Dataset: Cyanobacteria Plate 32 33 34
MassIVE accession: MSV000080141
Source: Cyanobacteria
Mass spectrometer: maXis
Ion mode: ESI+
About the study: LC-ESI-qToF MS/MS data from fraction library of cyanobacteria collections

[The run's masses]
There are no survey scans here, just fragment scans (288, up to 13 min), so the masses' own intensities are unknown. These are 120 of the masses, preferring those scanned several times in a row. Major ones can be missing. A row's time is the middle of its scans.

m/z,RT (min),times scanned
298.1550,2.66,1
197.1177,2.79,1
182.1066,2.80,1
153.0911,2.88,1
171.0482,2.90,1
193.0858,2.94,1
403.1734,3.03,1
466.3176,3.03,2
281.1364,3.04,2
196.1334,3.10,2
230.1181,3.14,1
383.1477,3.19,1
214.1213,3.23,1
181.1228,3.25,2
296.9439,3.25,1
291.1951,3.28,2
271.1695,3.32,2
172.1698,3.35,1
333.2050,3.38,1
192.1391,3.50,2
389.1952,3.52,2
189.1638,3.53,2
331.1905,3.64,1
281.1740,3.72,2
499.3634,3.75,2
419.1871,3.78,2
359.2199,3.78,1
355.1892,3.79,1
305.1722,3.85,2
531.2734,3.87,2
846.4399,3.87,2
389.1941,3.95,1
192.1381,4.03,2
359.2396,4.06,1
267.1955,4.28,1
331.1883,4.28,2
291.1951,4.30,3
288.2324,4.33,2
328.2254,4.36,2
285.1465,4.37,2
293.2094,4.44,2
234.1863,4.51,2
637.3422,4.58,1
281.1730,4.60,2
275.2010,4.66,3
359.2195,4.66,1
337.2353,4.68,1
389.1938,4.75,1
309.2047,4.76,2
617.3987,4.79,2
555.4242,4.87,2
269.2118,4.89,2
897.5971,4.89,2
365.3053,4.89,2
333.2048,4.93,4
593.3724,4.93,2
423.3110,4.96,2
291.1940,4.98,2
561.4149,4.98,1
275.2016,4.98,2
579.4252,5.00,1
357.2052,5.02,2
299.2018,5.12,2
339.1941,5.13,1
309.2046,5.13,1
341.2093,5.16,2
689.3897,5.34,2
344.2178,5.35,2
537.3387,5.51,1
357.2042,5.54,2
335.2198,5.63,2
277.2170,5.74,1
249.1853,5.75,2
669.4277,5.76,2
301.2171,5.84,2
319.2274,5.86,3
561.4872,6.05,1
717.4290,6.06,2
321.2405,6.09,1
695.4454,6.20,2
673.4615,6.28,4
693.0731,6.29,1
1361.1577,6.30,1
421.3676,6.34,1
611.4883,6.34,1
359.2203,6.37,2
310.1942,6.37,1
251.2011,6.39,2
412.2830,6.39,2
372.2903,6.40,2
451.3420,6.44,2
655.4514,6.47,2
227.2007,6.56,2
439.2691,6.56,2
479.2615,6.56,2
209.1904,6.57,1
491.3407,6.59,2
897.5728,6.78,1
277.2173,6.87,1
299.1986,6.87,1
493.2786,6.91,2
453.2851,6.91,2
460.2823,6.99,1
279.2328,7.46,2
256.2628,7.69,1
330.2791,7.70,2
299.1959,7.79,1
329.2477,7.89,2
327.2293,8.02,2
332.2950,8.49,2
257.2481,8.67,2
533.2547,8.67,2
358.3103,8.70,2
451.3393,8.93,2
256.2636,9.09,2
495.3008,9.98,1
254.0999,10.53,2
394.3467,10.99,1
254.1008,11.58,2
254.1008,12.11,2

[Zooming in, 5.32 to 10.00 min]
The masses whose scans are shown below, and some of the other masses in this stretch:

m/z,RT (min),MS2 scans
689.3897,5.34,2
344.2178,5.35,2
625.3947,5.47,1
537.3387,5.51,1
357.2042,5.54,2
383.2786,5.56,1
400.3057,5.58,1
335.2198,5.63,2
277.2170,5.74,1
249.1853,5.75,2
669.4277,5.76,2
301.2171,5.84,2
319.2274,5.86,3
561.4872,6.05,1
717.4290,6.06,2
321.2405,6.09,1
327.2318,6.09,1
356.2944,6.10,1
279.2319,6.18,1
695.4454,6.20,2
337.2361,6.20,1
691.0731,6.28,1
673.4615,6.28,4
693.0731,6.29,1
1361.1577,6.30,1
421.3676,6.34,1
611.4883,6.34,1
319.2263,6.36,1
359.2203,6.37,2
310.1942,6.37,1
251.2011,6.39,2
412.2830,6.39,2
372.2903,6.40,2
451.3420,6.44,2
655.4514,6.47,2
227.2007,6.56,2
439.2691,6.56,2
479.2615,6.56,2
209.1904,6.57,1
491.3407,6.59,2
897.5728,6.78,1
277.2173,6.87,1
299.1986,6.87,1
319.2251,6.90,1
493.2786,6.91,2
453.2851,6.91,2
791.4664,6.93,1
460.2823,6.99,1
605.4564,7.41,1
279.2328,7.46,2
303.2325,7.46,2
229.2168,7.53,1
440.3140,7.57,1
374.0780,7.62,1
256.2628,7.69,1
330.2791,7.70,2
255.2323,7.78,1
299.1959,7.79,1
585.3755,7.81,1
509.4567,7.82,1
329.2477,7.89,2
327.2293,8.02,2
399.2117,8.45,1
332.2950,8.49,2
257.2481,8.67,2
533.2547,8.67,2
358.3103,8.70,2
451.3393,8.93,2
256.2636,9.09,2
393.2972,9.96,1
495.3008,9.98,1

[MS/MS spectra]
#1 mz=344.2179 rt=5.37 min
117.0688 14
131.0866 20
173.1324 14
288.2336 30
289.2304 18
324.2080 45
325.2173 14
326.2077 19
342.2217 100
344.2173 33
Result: Neutral losses: H2O to 326.2077. Low-mass fragments fit 173.1324 C13H17+. No confident formula. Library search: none.

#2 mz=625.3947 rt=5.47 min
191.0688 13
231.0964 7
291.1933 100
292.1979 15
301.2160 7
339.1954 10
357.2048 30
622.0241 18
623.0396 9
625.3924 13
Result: Ion formula probably C34H57O10+. The call may need more than this one scan.
Peak assignments:
  291.1933 = C18H27O3+
  301.2160 = C20H29O2+
  339.1954 = C22H27O3+
  625.3924 = C34H57O10+ precursor

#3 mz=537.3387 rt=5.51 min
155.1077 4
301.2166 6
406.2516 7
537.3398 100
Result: Ion formula probably C28H50NaO8+. This scan alone may not settle the call.

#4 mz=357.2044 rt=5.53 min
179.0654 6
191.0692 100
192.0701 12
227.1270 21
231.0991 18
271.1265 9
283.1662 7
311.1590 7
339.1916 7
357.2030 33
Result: Ion C20H30NaO4+, likely [M+Na]+ of C20H30O4; structure open.
Peak assignments:
  191.0692 = C11H11O3+
  227.1270 = C12H19O4+
  231.0991 = C12H16NaO3+
  283.1662 = C17H24NaO2+
  339.1916 = C20H28NaO3+
  357.2030 = C20H30NaO4+ precursor

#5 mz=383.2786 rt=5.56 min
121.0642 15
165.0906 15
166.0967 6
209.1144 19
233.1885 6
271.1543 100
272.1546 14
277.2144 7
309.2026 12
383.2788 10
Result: [M+H]+ of C22H38O5; best candidate, uncertain: Triton X-45(n=4), CC(C)(C)CC(C)(C)c1ccc(OCCOCCOCCOCCO)cc1.
Structure candidates for C22H38O5 [M+H]+, most likely first:
  Triton X-45(n=4), CC(C)(C)CC(C)(C)c1ccc(OCCOCCOCCOCCO)cc1 0.68
  CCCCCC(C)(C)c1ccc(OCCOCCOCCOCCO)cc1 0.04
  other 0.28
Peak assignments:
  121.0642 = C8H9O+
  165.0906 = C10H13O2+
  233.1885 = C16H25O+
  271.1543 = C14H23O5+
  277.2144 = C18H29O2+
  383.2788 = C22H39O5+ precursor

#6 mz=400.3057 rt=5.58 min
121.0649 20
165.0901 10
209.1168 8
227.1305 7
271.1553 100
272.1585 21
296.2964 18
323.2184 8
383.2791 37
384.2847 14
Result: Elutes with scan 5, and together they fit one molecule, C22H38O5, as [M+H]+ there and [M+NH4]+ here. [M+NH4]+ of C22H38O5; best candidate, uncertain: Triton X-45(n=4), CC(C)(C)CC(C)(C)c1ccc(OCCOCCOCCOCCO)cc1.
Structure candidates for C22H38O5 [M+NH4]+, most likely first:
  Triton X-45(n=4), CC(C)(C)CC(C)(C)c1ccc(OCCOCCOCCOCCO)cc1 0.65
  CCCCCC(C)(C)c1ccc(OCCOCCOCCOCCO)cc1 0.03
  other 0.32
Peak assignments:
  121.0649 = C8H9O+
  165.0901 = C10H13O2+
  209.1168 = C12H17O3+
  271.1553 = C14H23O5+
  296.2964 = C19H38NO+
  383.2791 = C22H39O5+

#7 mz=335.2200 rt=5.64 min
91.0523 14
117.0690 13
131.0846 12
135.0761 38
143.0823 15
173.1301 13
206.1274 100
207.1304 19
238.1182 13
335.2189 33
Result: Ion formula probably C20H31O4+. The call may need more than this one scan. Much of the strong signal is not assigned to this ion.

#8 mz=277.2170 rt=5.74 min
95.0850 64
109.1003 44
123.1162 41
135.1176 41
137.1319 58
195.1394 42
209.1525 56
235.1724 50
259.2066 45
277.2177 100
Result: Composition C18H29O2+; not identified further.

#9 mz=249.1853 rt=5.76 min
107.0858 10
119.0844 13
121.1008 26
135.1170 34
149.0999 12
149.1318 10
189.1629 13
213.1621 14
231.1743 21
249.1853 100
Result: Composition C16H25O2+; not identified further.
Peak assignments:
  107.0858 = C8H11+
  119.0844 = C9H11+
  121.1008 = C9H13+
  135.1170 = C10H15+
  149.1318 = C11H17+
  189.1629 = C14H21+
  231.1743 = C16H23O+
  249.1853 = C16H25O2+ precursor

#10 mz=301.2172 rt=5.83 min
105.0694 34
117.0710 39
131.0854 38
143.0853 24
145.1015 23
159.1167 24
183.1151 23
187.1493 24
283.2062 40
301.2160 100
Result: Composition C20H29O2+; not identified further.
Peak assignments:
  105.0694 = C8H9+
  131.0854 = C10H11+
  143.0853 = C11H11+
  145.1015 = C11H13+
  159.1167 = C12H15+
  187.1493 = C14H19+
  283.2062 = C20H27O+
  301.2160 = C20H29O2+ precursor

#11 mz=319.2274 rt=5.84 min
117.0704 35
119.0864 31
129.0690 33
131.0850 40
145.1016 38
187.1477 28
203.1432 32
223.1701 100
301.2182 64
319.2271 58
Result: Composition C20H31O3+; not identified further.
Peak assignments:
  117.0704 = C9H9+
  119.0864 = C9H11+
  129.0690 = C10H9+
  131.0850 = C10H11+
  145.1016 = C11H13+
  187.1477 = C14H19+
  203.1432 = C14H19O+
  223.1701 = C14H23O2+
  319.2271 = C20H31O3+ precursor

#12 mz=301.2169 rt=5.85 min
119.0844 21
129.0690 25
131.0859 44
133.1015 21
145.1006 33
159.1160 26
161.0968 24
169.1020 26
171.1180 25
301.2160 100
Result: Composition C20H29O2+; not identified further.
Peak assignments:
  119.0844 = C9H11+
  129.0690 = C10H9+
  131.0859 = C10H11+
  133.1015 = C10H13+
  145.1006 = C11H13+
  159.1160 = C12H15+
  161.0968 = C11H13O+
  169.1020 = C13H13+
  301.2160 = C20H29O2+ precursor

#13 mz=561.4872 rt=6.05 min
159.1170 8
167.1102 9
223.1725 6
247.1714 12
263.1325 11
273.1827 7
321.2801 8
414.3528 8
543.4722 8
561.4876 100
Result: Ion formula probably C36H65O4+. This scan alone may not settle the call.

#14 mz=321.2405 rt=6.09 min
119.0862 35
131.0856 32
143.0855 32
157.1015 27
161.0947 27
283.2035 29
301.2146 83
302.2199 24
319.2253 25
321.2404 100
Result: Ion formula probably C18H34NaO3+. This scan alone may not settle the call.

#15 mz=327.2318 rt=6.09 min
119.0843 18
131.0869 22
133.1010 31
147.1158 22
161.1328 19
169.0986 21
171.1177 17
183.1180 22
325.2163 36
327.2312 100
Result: Ion formula probably C22H31O2+.

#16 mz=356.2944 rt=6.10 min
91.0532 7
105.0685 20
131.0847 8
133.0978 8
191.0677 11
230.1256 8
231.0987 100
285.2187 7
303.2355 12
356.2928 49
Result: Composition C24H38NO+; not identified further. This scan alone may not settle the call. Much of the strong signal is not assigned to this ion.

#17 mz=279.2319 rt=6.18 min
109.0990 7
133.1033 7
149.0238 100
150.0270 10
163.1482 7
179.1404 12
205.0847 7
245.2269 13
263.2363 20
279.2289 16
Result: Ion formula probably C18H31O2+. This scan alone may not settle the call. Much of the strong signal is not assigned to this ion.

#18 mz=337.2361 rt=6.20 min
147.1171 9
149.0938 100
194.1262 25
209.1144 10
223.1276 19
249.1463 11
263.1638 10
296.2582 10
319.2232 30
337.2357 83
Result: A weak lead: FA 18:1;O2, C18H34O4, [M+Na]+.
Peak assignments:
  147.1171 = C11H15+
  149.0938 = C8H14NaO+
  209.1144 = C10H18NaO3+
  249.1463 = C13H22NaO3+
  319.2232 = C18H32NaO3+
  337.2357 = C18H34NaO4+ precursor

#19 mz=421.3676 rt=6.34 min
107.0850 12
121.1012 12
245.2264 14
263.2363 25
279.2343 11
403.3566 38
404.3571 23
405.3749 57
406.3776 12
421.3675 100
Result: Ion formula probably C27H49O3+.

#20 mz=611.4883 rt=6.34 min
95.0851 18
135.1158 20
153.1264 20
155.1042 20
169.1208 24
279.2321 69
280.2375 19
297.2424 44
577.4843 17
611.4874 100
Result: Ion formula probably C36H67O7+.
Peak assignments:
  95.0851 = C7H11+
  135.1158 = C10H15+
  153.1264 = C10H17O+
  279.2321 = C18H31O2+
  297.2424 = C18H33O3+
  611.4874 = C36H67O7+ precursor

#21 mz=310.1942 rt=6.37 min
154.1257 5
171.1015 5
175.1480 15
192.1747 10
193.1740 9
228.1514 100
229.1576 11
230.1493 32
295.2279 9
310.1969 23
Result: Likely Janthielamide, CC(C)=CC(=O)NCCC(C)C=CCC(C)C=CC=CCl or a close isomer (C18H28ClNO, [M+H]+).
Peak assignments:
  175.1480 = C13H19+
  192.1747 = C13H22N+
  228.1514 = C13H23ClN+

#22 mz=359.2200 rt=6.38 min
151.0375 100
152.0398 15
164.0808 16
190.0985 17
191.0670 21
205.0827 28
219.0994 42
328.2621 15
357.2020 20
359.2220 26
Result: Ion formula probably C20H32NaO4+. This scan alone may not settle the call.
Peak assignments:
  151.0375 = C6H8NaO3+
  190.0985 = C12H14O2+•
  191.0670 = C9H12NaO3+
  205.0827 = C10H14NaO3+
  219.0994 = C11H16NaO3+
  359.2220 = C20H32NaO4+ precursor

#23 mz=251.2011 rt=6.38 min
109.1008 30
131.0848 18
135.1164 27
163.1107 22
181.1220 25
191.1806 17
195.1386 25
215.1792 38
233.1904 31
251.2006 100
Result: A weak lead: FA 16:3, C16H26O2, [M+H]+.
Peak assignments:
  109.1008 = C8H13+
  131.0848 = C10H11+
  135.1164 = C10H15+
  163.1107 = C11H15O+
  181.1220 = C11H17O2+
  191.1806 = C14H23+
  195.1386 = C12H19O2+
  215.1792 = C16H23+
  233.1904 = C16H25O+
  251.2006 = C16H27O2+ precursor

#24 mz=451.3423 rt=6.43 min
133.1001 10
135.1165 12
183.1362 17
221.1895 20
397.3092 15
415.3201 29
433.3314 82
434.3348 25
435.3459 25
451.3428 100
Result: Composition C27H47O5+; not identified further.
Peak assignments:
  133.1001 = C10H13+
  135.1165 = C10H15+
  221.1895 = C15H25O+
  397.3092 = C27H41O2+
  415.3201 = C27H43O3+
  433.3314 = C27H45O4+
  451.3428 = C27H47O5+ precursor

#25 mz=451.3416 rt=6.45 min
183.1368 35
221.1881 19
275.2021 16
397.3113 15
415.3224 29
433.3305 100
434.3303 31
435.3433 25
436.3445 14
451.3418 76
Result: Composition C27H47O5+; not identified further. This scan alone may not settle the call.
Peak assignments:
  183.1368 = C11H19O2+
  275.2021 = C18H27O2+
  397.3113 = C27H41O2+
  415.3224 = C27H43O3+
  433.3305 = C27H45O4+
  451.3418 = C27H47O5+ precursor

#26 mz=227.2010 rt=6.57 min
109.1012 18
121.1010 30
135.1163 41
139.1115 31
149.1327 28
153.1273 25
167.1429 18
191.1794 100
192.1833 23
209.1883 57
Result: [M+H]+ of C14H26O2; a weak lead is delta-Tetradecalactone, CCCCCCCCCC1CCCC(=O)O1 or something close to it.
Structure candidates for C14H26O2 [M+H]+, most likely first:
  delta-Tetradecalactone, CCCCCCCCCC1CCCC(=O)O1 0.36
  gamma-Tetradecalactone, CCCCCCCCCCC1CCC(=O)O1 0.07
  8-heptyloxocan-2-one, CCCCCCCC1CCCCCC(=O)O1 0.04
  other 0.53
Peak assignments:
  109.1012 = C8H13+
  121.1010 = C9H13+
  139.1115 = C9H15O+
  149.1327 = C11H17+
  153.1273 = C10H17O+
  167.1429 = C11H19O+
  191.1794 = C14H23+

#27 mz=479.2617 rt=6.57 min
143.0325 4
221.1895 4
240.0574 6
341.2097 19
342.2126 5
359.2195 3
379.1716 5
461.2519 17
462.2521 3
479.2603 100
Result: Ion C24H40NaO8+, likely [M+Na]+ of C24H40O8; structure open.
Peak assignments:
  143.0325 = C4H8NaO4+
  221.1895 = C15H25O+
  379.1716 = C18H28NaO7+
  461.2519 = C24H38NaO7+
  479.2603 = C24H40NaO8+ precursor

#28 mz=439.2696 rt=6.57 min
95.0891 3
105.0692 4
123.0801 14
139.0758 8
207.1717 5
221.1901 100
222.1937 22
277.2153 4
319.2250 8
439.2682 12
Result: Ion formula probably C24H39O7+.
Peak assignments:
  123.0801 = C8H11O+
  139.0758 = C8H11O2+
  221.1901 = C15H25O+
  277.2153 = C18H29O2+
  319.2250 = C20H31O3+
  439.2682 = C24H39O7+ precursor

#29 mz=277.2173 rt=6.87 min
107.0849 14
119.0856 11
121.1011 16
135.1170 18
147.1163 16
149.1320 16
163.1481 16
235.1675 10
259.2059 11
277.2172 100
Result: Composition C18H29O2+; not identified further. This scan alone may not settle the call.
Peak assignments:
  107.0849 = C8H11+
  119.0856 = C9H11+
  121.1011 = C9H13+
  135.1170 = C10H15+
  147.1163 = C11H15+
  149.1320 = C11H17+
  163.1481 = C12H19+
  235.1675 = C15H23O2+
  259.2059 = C18H27O+
  277.2172 = C18H29O2+ precursor

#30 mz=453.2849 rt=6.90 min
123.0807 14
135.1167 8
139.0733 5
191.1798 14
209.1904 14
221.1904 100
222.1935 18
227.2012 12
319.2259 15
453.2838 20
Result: Ion formula probably C25H41O7+.
Peak assignments:
  123.0807 = C8H11O+
  135.1167 = C10H15+
  191.1798 = C14H23+
  209.1904 = C14H25O+
  221.1904 = C15H25O+
  227.2012 = C14H27O2+
  319.2259 = C20H31O3+
  453.2838 = C25H41O7+ precursor

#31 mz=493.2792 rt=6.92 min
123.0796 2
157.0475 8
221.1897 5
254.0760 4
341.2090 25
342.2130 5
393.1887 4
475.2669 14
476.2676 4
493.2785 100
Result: Ion C25H42NaO8+, likely [M+Na]+ of C25H42O8; structure open.
Structure candidates for C25H42O8 [M+Na]+, most likely first:
  CCCCCC(O)C=CC1C(=O)CC(O)C1CCCCCCC(=O)OC(CO)COC(C)=O 0.16
  CCCCCC(O)C=CC1C(=O)CC(O)C1CCCCCCC(=O)OCC(CO)OC(C)=O 0.13
  CCCCCC(O)C=CC1C(=O)CC(O)C1CCCCCCC(=O)OCC(O)COC(C)=O 0.10
  other 0.61
Peak assignments:
  123.0796 = C8H11O+
  157.0475 = C5H10NaO4+
  221.1897 = C15H25O+
  393.1887 = C19H30NaO7+
  475.2669 = C25H40NaO7+
  493.2785 = C25H42NaO8+ precursor

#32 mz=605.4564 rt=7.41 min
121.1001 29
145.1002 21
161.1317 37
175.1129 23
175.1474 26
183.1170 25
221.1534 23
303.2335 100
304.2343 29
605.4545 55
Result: Ion formula probably C40H61O4+.
Peak assignments:
  121.1001 = C9H13+
  145.1002 = C11H13+
  161.1317 = C12H17+
  175.1474 = C13H19+
  183.1170 = C14H15+
  221.1534 = C14H21O2+
  303.2335 = C20H31O2+
  605.4545 = C40H61O4+ precursor

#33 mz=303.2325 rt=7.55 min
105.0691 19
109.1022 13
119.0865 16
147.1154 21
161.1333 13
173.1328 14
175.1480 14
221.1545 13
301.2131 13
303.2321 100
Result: Composition C20H31O2+; not identified further.
Peak assignments:
  105.0691 = C8H9+
  109.1022 = C8H13+
  119.0865 = C9H11+
  161.1333 = C12H17+
  173.1328 = C13H17+
  175.1480 = C13H19+
  221.1545 = C14H21O2+
  303.2321 = C20H31O2+ precursor

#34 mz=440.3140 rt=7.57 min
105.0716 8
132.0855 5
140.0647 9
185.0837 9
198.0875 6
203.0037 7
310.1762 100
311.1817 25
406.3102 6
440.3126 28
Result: Formula candidates: C21H47NO6P+ 0.21. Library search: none.

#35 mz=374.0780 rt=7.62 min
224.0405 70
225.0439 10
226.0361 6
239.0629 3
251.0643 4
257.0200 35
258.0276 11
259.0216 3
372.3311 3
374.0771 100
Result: Ion C21H16N3S2+, likely [M+H]+ of C21H15N3S2; structure open.
Peak assignments:
  224.0405 = C13H8N2S+•
  239.0629 = C14H11N2S+
  251.0643 = C15H11N2S+
  257.0200 = C13H9N2S2+
  258.0276 = C13H10N2S2+•
  374.0771 = C21H16N3S2+ precursor

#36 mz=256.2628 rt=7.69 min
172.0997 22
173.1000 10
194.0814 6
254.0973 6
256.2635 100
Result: Ion formula probably C16H34NO+.

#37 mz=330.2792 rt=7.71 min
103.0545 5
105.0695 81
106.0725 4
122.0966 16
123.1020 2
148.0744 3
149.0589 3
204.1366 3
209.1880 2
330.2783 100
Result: Ion C22H36NO+, likely [M+H]+ of C22H35NO; structure open.
Peak assignments:
  103.0545 = C8H7+
  105.0695 = C8H9+
  122.0966 = C8H12N+
  330.2783 = C22H36NO+ precursor

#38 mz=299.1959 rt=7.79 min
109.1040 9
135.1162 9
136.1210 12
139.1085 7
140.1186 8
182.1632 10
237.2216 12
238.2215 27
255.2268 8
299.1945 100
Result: Low-mass fragments fit 135.1162 C10H15+. No confident formula. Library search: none.

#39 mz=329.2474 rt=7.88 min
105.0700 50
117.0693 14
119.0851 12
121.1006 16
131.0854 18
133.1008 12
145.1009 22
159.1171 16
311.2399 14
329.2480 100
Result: A weak lead: FA 22:6, C22H32O2, [M+H]+.
Peak assignments:
  105.0700 = C8H9+
  117.0693 = C9H9+
  119.0851 = C9H11+
  121.1006 = C9H13+
  131.0854 = C10H11+
  133.1008 = C10H13+
  145.1009 = C11H13+
  159.1171 = C12H15+
  329.2480 = C22H33O2+ precursor

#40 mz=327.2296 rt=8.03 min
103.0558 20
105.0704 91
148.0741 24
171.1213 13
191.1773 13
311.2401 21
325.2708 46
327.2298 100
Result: Ion formula probably C20H32NaO2+. This scan alone may not settle the call.

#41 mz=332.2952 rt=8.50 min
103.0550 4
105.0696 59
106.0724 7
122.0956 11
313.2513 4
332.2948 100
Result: Ion C22H38NO+, likely [M+H]+ of C22H37NO; structure open.
Peak assignments:
  103.0550 = C8H7+
  105.0696 = C8H9+
  122.0956 = C8H12N+
  332.2948 = C22H38NO+ precursor

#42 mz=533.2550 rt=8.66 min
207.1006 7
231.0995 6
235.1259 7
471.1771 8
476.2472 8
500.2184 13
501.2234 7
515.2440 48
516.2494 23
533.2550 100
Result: Ion formula probably C33H33N4O3+.
Peak assignments:
  207.1006 = C12H15O3+
  231.0995 = C12H13N3O2+•
  476.2472 = C32H32N2O2+•
  500.2184 = C32H28N4O2+•
  515.2440 = C33H31N4O2+
  533.2550 = C33H33N4O3+ precursor

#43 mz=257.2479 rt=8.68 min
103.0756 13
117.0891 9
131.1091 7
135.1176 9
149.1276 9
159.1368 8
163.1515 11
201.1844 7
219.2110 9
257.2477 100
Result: Ion C16H33O2+, likely [M+H]+ of C16H32O2; structure open.

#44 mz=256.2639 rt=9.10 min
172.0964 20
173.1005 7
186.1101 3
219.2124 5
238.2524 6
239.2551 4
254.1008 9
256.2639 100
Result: Ion formula probably C16H34NO+.

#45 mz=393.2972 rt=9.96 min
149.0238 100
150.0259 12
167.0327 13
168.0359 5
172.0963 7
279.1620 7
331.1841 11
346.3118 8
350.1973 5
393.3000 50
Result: Composition C22H42NaO4+; not identified further. This ion alone may not settle the call.

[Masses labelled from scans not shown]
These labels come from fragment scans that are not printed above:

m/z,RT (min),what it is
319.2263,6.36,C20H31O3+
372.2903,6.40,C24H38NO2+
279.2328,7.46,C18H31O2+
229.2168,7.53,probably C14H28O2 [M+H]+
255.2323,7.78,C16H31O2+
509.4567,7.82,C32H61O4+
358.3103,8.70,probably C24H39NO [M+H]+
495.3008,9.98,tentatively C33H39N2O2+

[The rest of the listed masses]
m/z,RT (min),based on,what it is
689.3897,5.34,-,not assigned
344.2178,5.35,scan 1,not assigned
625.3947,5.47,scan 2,tentatively C34H57O10+
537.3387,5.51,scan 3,tentatively C28H50NaO8+
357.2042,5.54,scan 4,probably C20H30O4 [M+Na]+
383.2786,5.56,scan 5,"tentatively Triton X-45(n=4), C22H38O5 [M+H]+, usually a lab contaminant"
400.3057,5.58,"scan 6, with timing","probably [M+NH4]+ of the molecule that gives 383.2786 (tentatively Triton X-45(n=4)), usually a lab contaminant"
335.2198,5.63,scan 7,tentatively C20H31O4+ (the spectrum may be mixed)
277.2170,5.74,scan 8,probably C18H29O2+
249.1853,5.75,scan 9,C16H25O2+
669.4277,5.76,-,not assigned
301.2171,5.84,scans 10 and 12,C20H29O2+
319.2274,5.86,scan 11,C20H31O3+
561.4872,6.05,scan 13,tentatively C36H65O4+
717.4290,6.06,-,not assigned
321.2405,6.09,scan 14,tentatively C18H34NaO3+
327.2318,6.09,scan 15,tentatively C22H31O2+
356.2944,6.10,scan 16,probably C24H38NO+ (the spectrum may be mixed)
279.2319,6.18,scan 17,tentatively C18H31O2+ (the spectrum may be mixed)
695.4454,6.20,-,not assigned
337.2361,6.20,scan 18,"tentatively FA 18:1;O2, C18H34O4 [M+Na]+"
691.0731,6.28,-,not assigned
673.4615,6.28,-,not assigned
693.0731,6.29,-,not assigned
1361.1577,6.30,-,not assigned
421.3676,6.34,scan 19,tentatively C27H49O3+
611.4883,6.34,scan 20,tentatively C36H67O7+
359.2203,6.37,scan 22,tentatively C20H32NaO4+
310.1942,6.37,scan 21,"likely Janthielamide or an isomer, C18H28ClNO [M+H]+"
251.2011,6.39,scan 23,"tentatively FA 16:3, C16H26O2 [M+H]+"
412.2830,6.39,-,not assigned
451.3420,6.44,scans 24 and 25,C27H47O5+
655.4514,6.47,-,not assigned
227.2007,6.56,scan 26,"tentatively delta-Tetradecalactone or an isomer, C14H26O2 [M+H]+"
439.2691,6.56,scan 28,tentatively C24H39O7+
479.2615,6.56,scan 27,probably C24H40O8 [M+Na]+
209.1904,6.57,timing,probably [M+H-H2O]+ of the molecule that gives 227.2007 (tentatively delta-Tetradecalactone or an isomer)
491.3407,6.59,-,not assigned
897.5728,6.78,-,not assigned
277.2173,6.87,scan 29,probably C18H29O2+
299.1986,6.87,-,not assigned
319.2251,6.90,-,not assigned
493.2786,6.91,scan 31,probably C25H42O8 [M+Na]+
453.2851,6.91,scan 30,tentatively C25H41O7+
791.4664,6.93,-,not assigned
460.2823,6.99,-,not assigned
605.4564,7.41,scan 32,tentatively C40H61O4+
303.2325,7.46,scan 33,C20H31O2+
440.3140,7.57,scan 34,not assigned
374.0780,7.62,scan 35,probably C21H15N3S2 [M+H]+
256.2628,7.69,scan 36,tentatively C16H34NO+
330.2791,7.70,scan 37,probably C22H35NO [M+H]+
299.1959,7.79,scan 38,not assigned
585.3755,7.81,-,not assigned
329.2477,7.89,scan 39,"tentatively FA 22:6, C22H32O2 [M+H]+"
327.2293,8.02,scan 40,tentatively C20H32NaO2+
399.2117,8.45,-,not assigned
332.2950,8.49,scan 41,probably C22H37NO [M+H]+
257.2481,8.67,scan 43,probably C16H32O2 [M+H]+
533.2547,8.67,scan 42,tentatively C33H33N4O3+
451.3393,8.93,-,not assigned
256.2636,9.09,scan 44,tentatively C16H34NO+
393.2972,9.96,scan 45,probably C22H42NaO4+

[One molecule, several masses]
- At 5.56 min, 2 masses probably come from one molecule, tentatively Triton X-45(n=4) (C22H38O5), usually a lab contaminant: 383.2786 [M+H]+ and 400.3057 [M+NH4]+.
- At 6.56 min, 2 masses probably come from one molecule, tentatively delta-Tetradecalactone or an isomer (C14H26O2): 227.2007 [M+H]+ and 209.1904 [M+H-H2O]+.